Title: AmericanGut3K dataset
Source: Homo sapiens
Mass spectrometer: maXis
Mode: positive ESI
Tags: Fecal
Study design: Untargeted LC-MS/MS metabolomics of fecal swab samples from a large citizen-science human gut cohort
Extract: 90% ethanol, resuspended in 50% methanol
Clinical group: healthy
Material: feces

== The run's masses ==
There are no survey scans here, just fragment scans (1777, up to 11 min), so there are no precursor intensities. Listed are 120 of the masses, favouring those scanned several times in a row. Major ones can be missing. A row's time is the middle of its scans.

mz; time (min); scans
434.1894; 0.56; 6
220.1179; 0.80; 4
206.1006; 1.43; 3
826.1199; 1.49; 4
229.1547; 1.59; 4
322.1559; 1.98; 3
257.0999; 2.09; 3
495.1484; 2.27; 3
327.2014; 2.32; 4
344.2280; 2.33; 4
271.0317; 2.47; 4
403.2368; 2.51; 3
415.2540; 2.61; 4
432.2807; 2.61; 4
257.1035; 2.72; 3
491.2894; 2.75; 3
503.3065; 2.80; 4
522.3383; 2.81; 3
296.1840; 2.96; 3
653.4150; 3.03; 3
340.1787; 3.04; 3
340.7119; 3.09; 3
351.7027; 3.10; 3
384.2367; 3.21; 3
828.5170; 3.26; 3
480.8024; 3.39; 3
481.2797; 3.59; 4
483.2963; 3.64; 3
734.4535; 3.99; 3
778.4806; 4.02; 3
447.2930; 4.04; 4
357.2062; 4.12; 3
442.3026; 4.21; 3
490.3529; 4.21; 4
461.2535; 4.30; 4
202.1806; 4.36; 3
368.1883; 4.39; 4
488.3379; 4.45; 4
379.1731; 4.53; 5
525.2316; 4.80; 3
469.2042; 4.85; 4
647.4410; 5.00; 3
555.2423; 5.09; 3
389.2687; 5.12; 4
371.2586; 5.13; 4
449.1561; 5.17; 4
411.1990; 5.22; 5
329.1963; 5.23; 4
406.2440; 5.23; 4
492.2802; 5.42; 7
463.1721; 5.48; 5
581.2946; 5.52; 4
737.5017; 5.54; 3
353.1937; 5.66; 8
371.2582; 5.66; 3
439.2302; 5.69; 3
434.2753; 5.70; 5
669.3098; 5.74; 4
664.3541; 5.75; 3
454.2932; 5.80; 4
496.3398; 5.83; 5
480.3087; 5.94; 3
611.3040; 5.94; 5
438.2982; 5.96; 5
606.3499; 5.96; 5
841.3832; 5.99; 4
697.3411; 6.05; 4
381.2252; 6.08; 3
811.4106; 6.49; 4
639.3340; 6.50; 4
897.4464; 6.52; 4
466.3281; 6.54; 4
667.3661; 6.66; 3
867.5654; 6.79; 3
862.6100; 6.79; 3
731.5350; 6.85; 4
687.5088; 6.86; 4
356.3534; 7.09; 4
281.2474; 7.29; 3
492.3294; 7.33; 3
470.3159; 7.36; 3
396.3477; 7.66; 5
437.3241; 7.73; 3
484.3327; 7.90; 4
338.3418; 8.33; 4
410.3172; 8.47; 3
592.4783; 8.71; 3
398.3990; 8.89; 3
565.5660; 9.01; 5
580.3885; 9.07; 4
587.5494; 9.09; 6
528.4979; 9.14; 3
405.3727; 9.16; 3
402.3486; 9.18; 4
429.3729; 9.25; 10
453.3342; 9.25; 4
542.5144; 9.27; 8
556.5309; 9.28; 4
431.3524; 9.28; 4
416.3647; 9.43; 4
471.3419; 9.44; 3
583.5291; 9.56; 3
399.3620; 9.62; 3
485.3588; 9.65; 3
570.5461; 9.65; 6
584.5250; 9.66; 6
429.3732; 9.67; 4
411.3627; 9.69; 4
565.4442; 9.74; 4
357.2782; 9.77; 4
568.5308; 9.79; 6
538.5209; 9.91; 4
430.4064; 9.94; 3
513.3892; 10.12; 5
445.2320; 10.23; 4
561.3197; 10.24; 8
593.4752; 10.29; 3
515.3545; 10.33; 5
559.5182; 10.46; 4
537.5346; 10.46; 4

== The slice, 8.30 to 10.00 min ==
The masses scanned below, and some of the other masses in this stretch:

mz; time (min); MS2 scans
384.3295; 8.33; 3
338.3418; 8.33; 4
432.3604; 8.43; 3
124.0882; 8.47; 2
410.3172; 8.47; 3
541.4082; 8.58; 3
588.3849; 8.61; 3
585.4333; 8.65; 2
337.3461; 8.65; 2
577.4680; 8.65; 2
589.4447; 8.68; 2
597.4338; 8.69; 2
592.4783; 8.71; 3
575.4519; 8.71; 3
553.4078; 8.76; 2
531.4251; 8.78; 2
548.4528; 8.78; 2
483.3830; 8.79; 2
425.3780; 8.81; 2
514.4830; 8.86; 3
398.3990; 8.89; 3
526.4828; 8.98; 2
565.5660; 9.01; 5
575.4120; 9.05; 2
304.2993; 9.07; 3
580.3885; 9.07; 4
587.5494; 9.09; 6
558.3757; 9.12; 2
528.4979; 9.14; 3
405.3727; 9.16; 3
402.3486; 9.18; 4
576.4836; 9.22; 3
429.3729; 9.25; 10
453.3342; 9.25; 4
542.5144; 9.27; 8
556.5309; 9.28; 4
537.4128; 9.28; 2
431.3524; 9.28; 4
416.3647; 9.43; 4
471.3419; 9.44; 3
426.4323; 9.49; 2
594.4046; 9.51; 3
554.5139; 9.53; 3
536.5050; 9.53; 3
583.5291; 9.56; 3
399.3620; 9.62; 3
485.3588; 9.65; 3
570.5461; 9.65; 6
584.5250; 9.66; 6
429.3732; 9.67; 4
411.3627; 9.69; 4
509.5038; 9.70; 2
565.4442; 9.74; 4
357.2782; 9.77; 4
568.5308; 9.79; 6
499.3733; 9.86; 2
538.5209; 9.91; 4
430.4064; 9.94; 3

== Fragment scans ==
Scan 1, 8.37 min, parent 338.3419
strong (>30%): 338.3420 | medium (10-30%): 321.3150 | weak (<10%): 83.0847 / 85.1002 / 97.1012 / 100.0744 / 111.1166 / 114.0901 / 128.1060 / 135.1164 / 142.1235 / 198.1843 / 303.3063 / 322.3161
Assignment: C22H43NO, seen as [M+H]+: FA 22:1 amide.
Peak assignments: m/z 338.3420 C22H44NO+ precursor; m/z 321.3150 C22H41O+ (loss of NH3); m/z 198.1843 C12H24NO+; m/z 135.1164 C10H15+; m/z 128.1060 C7H14NO+; m/z 114.0901 C6H12NO+; m/z 111.1166 C8H15+; m/z 97.1012 C7H13+; m/z 85.1002 C6H13+; m/z 83.0847 C6H11+

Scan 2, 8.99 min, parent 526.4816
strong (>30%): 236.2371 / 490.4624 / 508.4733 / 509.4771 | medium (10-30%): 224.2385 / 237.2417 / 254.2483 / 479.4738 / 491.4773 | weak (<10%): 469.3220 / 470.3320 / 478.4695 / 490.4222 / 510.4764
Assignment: Composition C32H64NO4+; not identified further.
Peak assignments: m/z 508.4733 C32H62NO3+ (loss of H2O); m/z 490.4624 C32H60NO2+ (loss of 2 H2O); m/z 254.2483 C16H32NO+; m/z 236.2371 C16H30N+

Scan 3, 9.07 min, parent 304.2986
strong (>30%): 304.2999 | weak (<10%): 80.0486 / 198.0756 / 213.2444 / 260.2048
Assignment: Composition C21H38N+; not identified further.
Peak assignments: m/z 304.2999 C21H38N+ precursor; m/z 80.0486 C5H6N+

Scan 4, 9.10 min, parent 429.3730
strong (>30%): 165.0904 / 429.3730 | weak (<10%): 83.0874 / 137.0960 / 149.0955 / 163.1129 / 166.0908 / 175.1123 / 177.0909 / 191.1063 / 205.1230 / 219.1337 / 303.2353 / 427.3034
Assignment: Composition C29H49O2+; not identified further.
Peak assignments: m/z 429.3730 C29H49O2+ precursor; m/z 205.1230 C13H17O2+; m/z 191.1063 C12H15O2+; m/z 177.0909 C11H13O2+; m/z 175.1123 C12H15O+; m/z 165.0904 C10H13O2+; m/z 149.0955 C10H13O+; m/z 137.0960 C9H13O+

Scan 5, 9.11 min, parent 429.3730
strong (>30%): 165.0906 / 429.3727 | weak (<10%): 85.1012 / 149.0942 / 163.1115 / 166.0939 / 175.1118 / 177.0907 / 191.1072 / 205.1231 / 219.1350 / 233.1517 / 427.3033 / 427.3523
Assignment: Composition C29H49O2+; not identified further. Class: Prenol lipids.
Peak assignments: m/z 429.3727 C29H49O2+ precursor; m/z 233.1517 C15H21O2+; m/z 205.1231 C13H17O2+; m/z 191.1072 C12H15O2+; m/z 177.0907 C11H13O2+; m/z 175.1118 C12H15O+; m/z 165.0906 C10H13O2+; m/z 163.1115 C11H15O+; m/z 85.1012 C6H13+
Chance of each structure for C29H48O2 [M+H]+: Cc1c(C)c2c(c(C)c1O)CCC(C)(C=CCC(C)CCCC(C)CCCC(C)C)O2: 0.26; not listed: 0.74

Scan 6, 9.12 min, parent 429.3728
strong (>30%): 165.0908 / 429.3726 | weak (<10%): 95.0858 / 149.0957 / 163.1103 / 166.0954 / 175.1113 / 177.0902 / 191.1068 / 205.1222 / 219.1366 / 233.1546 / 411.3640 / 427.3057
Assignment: Composition C29H49O2+; not identified further.
Peak assignments: m/z 429.3726 C29H49O2+ precursor; m/z 233.1546 C15H21O2+; m/z 219.1366 C14H19O2+; m/z 205.1222 C13H17O2+; m/z 191.1068 C12H15O2+; m/z 177.0902 C11H13O2+; m/z 175.1113 C12H15O+; m/z 165.0908 C10H13O2+; m/z 149.0957 C10H13O+; m/z 95.0858 C7H11+

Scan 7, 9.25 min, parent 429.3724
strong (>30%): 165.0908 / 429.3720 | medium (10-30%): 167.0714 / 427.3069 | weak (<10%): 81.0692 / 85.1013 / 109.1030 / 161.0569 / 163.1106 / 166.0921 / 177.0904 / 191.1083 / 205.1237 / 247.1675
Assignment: Composition C29H49O2+; not identified further.
Peak assignments: m/z 429.3720 C29H49O2+ precursor; m/z 247.1675 C16H23O2+; m/z 177.0904 C11H13O2+; m/z 165.0908 C10H13O2+; m/z 163.1106 C11H15O+; m/z 85.1013 C6H13+; m/z 81.0692 C6H9+

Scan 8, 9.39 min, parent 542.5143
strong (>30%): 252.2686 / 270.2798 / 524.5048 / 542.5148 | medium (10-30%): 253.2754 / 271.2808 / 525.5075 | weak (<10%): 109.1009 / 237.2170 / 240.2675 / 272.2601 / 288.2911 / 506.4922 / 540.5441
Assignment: Ion C33H68NO4+, likely [M+H]+ of C33H67NO4; structure open.
Peak assignments: m/z 542.5148 C33H68NO4+ precursor; m/z 524.5048 C33H66NO3+ (loss of H2O); m/z 506.4922 C33H64NO2+ (loss of 2 H2O); m/z 270.2798 C17H36NO+; m/z 252.2686 C17H34N+; m/z 240.2675 C16H34N+

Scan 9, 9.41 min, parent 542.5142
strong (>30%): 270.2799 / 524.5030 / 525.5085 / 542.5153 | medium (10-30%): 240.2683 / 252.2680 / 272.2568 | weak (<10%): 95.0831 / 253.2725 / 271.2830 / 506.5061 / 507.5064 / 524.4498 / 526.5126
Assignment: Ion C33H68NO4+, likely [M+H]+ of C33H67NO4; structure open.
Peak assignments: m/z 542.5153 C33H68NO4+ precursor; m/z 524.5030 C33H66NO3+ (loss of H2O); m/z 272.2568 C16H34NO2+; m/z 270.2799 C17H36NO+; m/z 252.2680 C17H34N+; m/z 240.2683 C16H34N+

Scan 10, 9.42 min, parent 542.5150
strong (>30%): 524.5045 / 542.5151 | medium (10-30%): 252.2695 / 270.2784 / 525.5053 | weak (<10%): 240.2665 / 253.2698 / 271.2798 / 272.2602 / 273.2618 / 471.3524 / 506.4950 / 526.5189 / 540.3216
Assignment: Ion C33H68NO4+, likely [M+H]+ of C33H67NO4; structure open. Class: Sphingolipids.
Peak assignments: m/z 542.5151 C33H68NO4+ precursor; m/z 524.5045 C33H66NO3+ (loss of H2O); m/z 506.4950 C33H64NO2+ (loss of 2 H2O); m/z 270.2784 C17H36NO+; m/z 252.2695 C17H34N+; m/z 240.2665 C16H34N+

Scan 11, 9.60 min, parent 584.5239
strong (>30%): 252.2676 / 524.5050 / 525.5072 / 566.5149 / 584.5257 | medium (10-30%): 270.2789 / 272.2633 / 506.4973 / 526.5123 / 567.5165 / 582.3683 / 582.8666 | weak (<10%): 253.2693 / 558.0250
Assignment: Ion C35H70NO5+, likely [M+H]+ of C35H69NO5; structure open.
Peak assignments: m/z 584.5257 C35H70NO5+ precursor; m/z 566.5149 C35H68NO4+ (loss of H2O); m/z 524.5050 C33H66NO3+ (loss of C2H4O2); m/z 270.2789 C17H36NO+; m/z 252.2676 C17H34N+

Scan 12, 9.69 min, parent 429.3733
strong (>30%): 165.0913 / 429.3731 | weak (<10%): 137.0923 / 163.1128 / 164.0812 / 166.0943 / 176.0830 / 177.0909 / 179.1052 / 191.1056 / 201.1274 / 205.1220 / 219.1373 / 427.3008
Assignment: Ion C29H49O2+, likely [M+H]+ of C29H48O2; structure open. Class: Prenol lipids.
Peak assignments: m/z 429.3731 C29H49O2+ precursor; m/z 219.1373 C14H19O2+; m/z 205.1220 C13H17O2+; m/z 201.1274 C14H17O+; m/z 191.1056 C12H15O2+; m/z 179.1052 C11H15O2+; m/z 177.0909 C11H13O2+; m/z 165.0913 C10H13O2+

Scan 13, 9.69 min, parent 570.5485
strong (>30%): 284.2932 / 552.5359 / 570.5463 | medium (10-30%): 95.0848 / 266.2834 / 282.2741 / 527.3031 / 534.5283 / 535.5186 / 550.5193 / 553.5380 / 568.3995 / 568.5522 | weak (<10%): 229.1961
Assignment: Tentatively the lipid Cer 35:0;O3 (C35H71NO4, [M+H]+).

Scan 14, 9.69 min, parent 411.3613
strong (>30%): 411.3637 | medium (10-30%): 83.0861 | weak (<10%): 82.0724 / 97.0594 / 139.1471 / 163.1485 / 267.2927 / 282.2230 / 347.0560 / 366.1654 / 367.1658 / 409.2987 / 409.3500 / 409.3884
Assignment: Ion formula probably C29H47O+. This scan alone may not settle the call.

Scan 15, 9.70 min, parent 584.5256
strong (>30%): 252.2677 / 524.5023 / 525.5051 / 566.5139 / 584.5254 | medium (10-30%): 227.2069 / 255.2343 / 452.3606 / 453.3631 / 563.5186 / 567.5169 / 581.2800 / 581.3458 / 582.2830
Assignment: Tentatively the lipid Cer 35:1;O4 (C35H69NO5, [M+H]+).

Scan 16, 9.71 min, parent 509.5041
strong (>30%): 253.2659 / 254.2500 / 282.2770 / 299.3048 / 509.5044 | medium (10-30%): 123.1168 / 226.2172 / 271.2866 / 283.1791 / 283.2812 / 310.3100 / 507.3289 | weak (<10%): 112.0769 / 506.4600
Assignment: Ion formula probably C32H65N2O2+. This scan alone may not settle the call.

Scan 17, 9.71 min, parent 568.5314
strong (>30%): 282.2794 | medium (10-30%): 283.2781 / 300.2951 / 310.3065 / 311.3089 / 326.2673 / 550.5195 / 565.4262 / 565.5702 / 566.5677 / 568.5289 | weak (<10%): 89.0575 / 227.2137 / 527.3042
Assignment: Ion C35H70NO4+, likely [M+H]+ of C35H69NO4; structure open.
Peak assignments: m/z 568.5289 C35H70NO4+ precursor; m/z 550.5195 C35H68NO3+ (loss of H2O); m/z 326.2673 C19H36NO3+; m/z 282.2794 C18H36NO+

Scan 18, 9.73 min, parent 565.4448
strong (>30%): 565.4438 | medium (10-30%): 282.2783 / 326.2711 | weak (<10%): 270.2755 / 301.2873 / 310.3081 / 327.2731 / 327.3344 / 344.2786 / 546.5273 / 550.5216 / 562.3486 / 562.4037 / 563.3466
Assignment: Ion formula probably C32H62NaO6+. This ion alone may not settle the call.

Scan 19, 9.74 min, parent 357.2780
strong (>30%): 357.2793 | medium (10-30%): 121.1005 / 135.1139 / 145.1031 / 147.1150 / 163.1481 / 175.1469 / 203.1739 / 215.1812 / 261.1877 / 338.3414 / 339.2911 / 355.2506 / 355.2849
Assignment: Ion formula probably C24H37O2+.

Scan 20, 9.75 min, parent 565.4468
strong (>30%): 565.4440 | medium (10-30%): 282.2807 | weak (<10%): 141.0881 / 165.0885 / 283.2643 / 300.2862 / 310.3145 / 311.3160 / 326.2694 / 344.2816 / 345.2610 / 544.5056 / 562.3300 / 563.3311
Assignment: Ion formula probably C32H62NaO6+. This ion alone may not settle the call.

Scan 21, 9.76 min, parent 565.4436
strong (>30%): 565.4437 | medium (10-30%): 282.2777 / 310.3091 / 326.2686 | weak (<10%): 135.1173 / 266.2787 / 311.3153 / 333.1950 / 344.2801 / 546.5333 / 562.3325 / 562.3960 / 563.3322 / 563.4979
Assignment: Ion formula probably C32H62NaO6+. This ion alone may not settle the call.

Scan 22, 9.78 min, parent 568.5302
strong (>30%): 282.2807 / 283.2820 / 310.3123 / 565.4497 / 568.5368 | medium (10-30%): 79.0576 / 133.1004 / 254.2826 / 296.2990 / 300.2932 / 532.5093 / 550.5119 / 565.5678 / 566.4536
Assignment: Composition C35H70NO4+; not identified further. This scan alone may not settle the call.

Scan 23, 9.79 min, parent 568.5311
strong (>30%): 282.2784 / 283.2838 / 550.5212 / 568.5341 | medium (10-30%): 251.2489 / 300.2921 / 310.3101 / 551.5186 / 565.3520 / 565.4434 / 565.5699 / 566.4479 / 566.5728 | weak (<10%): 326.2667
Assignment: Losses from the precursor: H2O to 550.5212.

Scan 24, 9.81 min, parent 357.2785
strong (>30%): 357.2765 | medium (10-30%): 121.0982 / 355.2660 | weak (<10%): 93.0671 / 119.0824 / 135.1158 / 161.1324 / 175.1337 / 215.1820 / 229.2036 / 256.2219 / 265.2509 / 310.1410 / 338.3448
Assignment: Composition C24H37O2+; not identified further.

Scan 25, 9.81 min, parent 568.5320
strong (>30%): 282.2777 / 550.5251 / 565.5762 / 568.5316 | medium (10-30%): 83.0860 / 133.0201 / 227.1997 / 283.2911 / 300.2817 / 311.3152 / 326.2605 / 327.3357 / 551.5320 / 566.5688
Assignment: Ion formula probably C35H70NO4+.

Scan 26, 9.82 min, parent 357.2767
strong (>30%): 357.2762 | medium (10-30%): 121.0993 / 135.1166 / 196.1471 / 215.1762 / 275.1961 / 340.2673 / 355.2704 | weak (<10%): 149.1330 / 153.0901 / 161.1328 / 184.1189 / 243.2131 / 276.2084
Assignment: Composition C24H37O2+; not identified further. This scan alone may not settle the call.

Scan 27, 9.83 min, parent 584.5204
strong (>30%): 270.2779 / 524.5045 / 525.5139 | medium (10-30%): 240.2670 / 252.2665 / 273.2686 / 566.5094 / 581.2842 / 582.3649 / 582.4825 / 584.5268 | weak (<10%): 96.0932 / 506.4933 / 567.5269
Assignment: Ion C35H70NO5+, likely [M+H]+ of C35H69NO5; structure open.
Peak assignments: m/z 584.5268 C35H70NO5+ precursor; m/z 566.5094 C35H68NO4+ (loss of H2O); m/z 524.5045 C33H66NO3+ (loss of C2H4O2); m/z 506.4933 C33H64NO2+ (loss of C2H6O3); m/z 270.2779 C17H36NO+; m/z 252.2665 C17H34N+; m/z 240.2670 C16H34N+

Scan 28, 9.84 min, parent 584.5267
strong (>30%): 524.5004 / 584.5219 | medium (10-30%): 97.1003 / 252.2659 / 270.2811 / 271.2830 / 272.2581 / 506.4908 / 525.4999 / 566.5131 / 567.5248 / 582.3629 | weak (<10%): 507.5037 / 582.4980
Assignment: Composition C35H70NO5+; not identified further. This scan alone may not settle the call.
Peak assignments: m/z 584.5219 C35H70NO5+ precursor; m/z 566.5131 C35H68NO4+ (loss of H2O); m/z 524.5004 C33H66NO3+ (loss of C2H4O2); m/z 506.4908 C33H64NO2+ (loss of C2H6O3); m/z 272.2581 C16H34NO2+; m/z 97.1003 C7H13+

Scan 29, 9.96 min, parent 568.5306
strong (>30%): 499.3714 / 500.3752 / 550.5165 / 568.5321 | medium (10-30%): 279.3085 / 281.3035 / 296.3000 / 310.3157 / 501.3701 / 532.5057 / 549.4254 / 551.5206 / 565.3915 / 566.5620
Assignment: Ion formula probably C35H70NO4+. Some main peaks are unassigned, so the spectrum may be mixed.

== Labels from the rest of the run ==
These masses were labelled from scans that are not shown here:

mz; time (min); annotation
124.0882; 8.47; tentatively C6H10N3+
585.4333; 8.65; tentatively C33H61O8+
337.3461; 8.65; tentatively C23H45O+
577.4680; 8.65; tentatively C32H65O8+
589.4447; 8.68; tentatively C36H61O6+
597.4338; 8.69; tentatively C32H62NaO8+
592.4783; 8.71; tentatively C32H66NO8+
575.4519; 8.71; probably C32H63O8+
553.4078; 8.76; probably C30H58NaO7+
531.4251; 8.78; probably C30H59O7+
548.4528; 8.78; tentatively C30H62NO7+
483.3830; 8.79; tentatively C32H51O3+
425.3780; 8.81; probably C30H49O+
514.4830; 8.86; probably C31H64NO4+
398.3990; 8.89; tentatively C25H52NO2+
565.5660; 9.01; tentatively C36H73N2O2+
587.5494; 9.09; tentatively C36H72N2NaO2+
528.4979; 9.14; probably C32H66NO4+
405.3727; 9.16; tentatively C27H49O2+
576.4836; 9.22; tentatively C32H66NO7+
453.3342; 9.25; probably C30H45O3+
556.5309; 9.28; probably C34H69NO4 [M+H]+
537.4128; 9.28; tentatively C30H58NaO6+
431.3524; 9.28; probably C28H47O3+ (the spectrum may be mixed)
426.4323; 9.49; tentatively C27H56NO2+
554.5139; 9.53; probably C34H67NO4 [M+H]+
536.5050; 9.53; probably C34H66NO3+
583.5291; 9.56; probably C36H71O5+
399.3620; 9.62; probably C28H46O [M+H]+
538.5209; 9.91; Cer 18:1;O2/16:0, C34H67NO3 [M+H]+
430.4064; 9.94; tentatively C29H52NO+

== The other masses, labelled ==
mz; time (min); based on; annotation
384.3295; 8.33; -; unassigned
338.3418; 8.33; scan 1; putatively FA 22:1 amide, C22H43NO [M+H]+, usually a lab contaminant
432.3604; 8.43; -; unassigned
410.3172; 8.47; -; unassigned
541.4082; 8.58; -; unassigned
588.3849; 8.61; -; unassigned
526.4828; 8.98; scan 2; C32H64NO4+
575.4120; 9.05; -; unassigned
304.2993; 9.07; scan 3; C21H38N+
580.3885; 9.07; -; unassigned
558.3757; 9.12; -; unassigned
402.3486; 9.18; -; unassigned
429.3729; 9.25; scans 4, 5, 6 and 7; C29H49O2+
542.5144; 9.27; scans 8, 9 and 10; probably C33H67NO4 [M+H]+
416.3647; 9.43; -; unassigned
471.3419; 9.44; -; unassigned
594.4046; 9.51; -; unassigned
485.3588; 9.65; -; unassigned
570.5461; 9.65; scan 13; tentatively Cer 35:0;O3, C35H71NO4 [M+H]+
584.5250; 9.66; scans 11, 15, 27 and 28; tentatively Cer 35:1;O4, C35H69NO5 [M+H]+
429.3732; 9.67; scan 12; probably C29H48O2 [M+H]+
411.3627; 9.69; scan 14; tentatively C29H47O+
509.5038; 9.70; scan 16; tentatively C32H65N2O2+
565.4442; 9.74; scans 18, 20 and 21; tentatively C32H62NaO6+
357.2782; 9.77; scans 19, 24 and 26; tentatively C24H37O2+
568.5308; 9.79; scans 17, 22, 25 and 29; probably C35H69NO4 [M+H]+
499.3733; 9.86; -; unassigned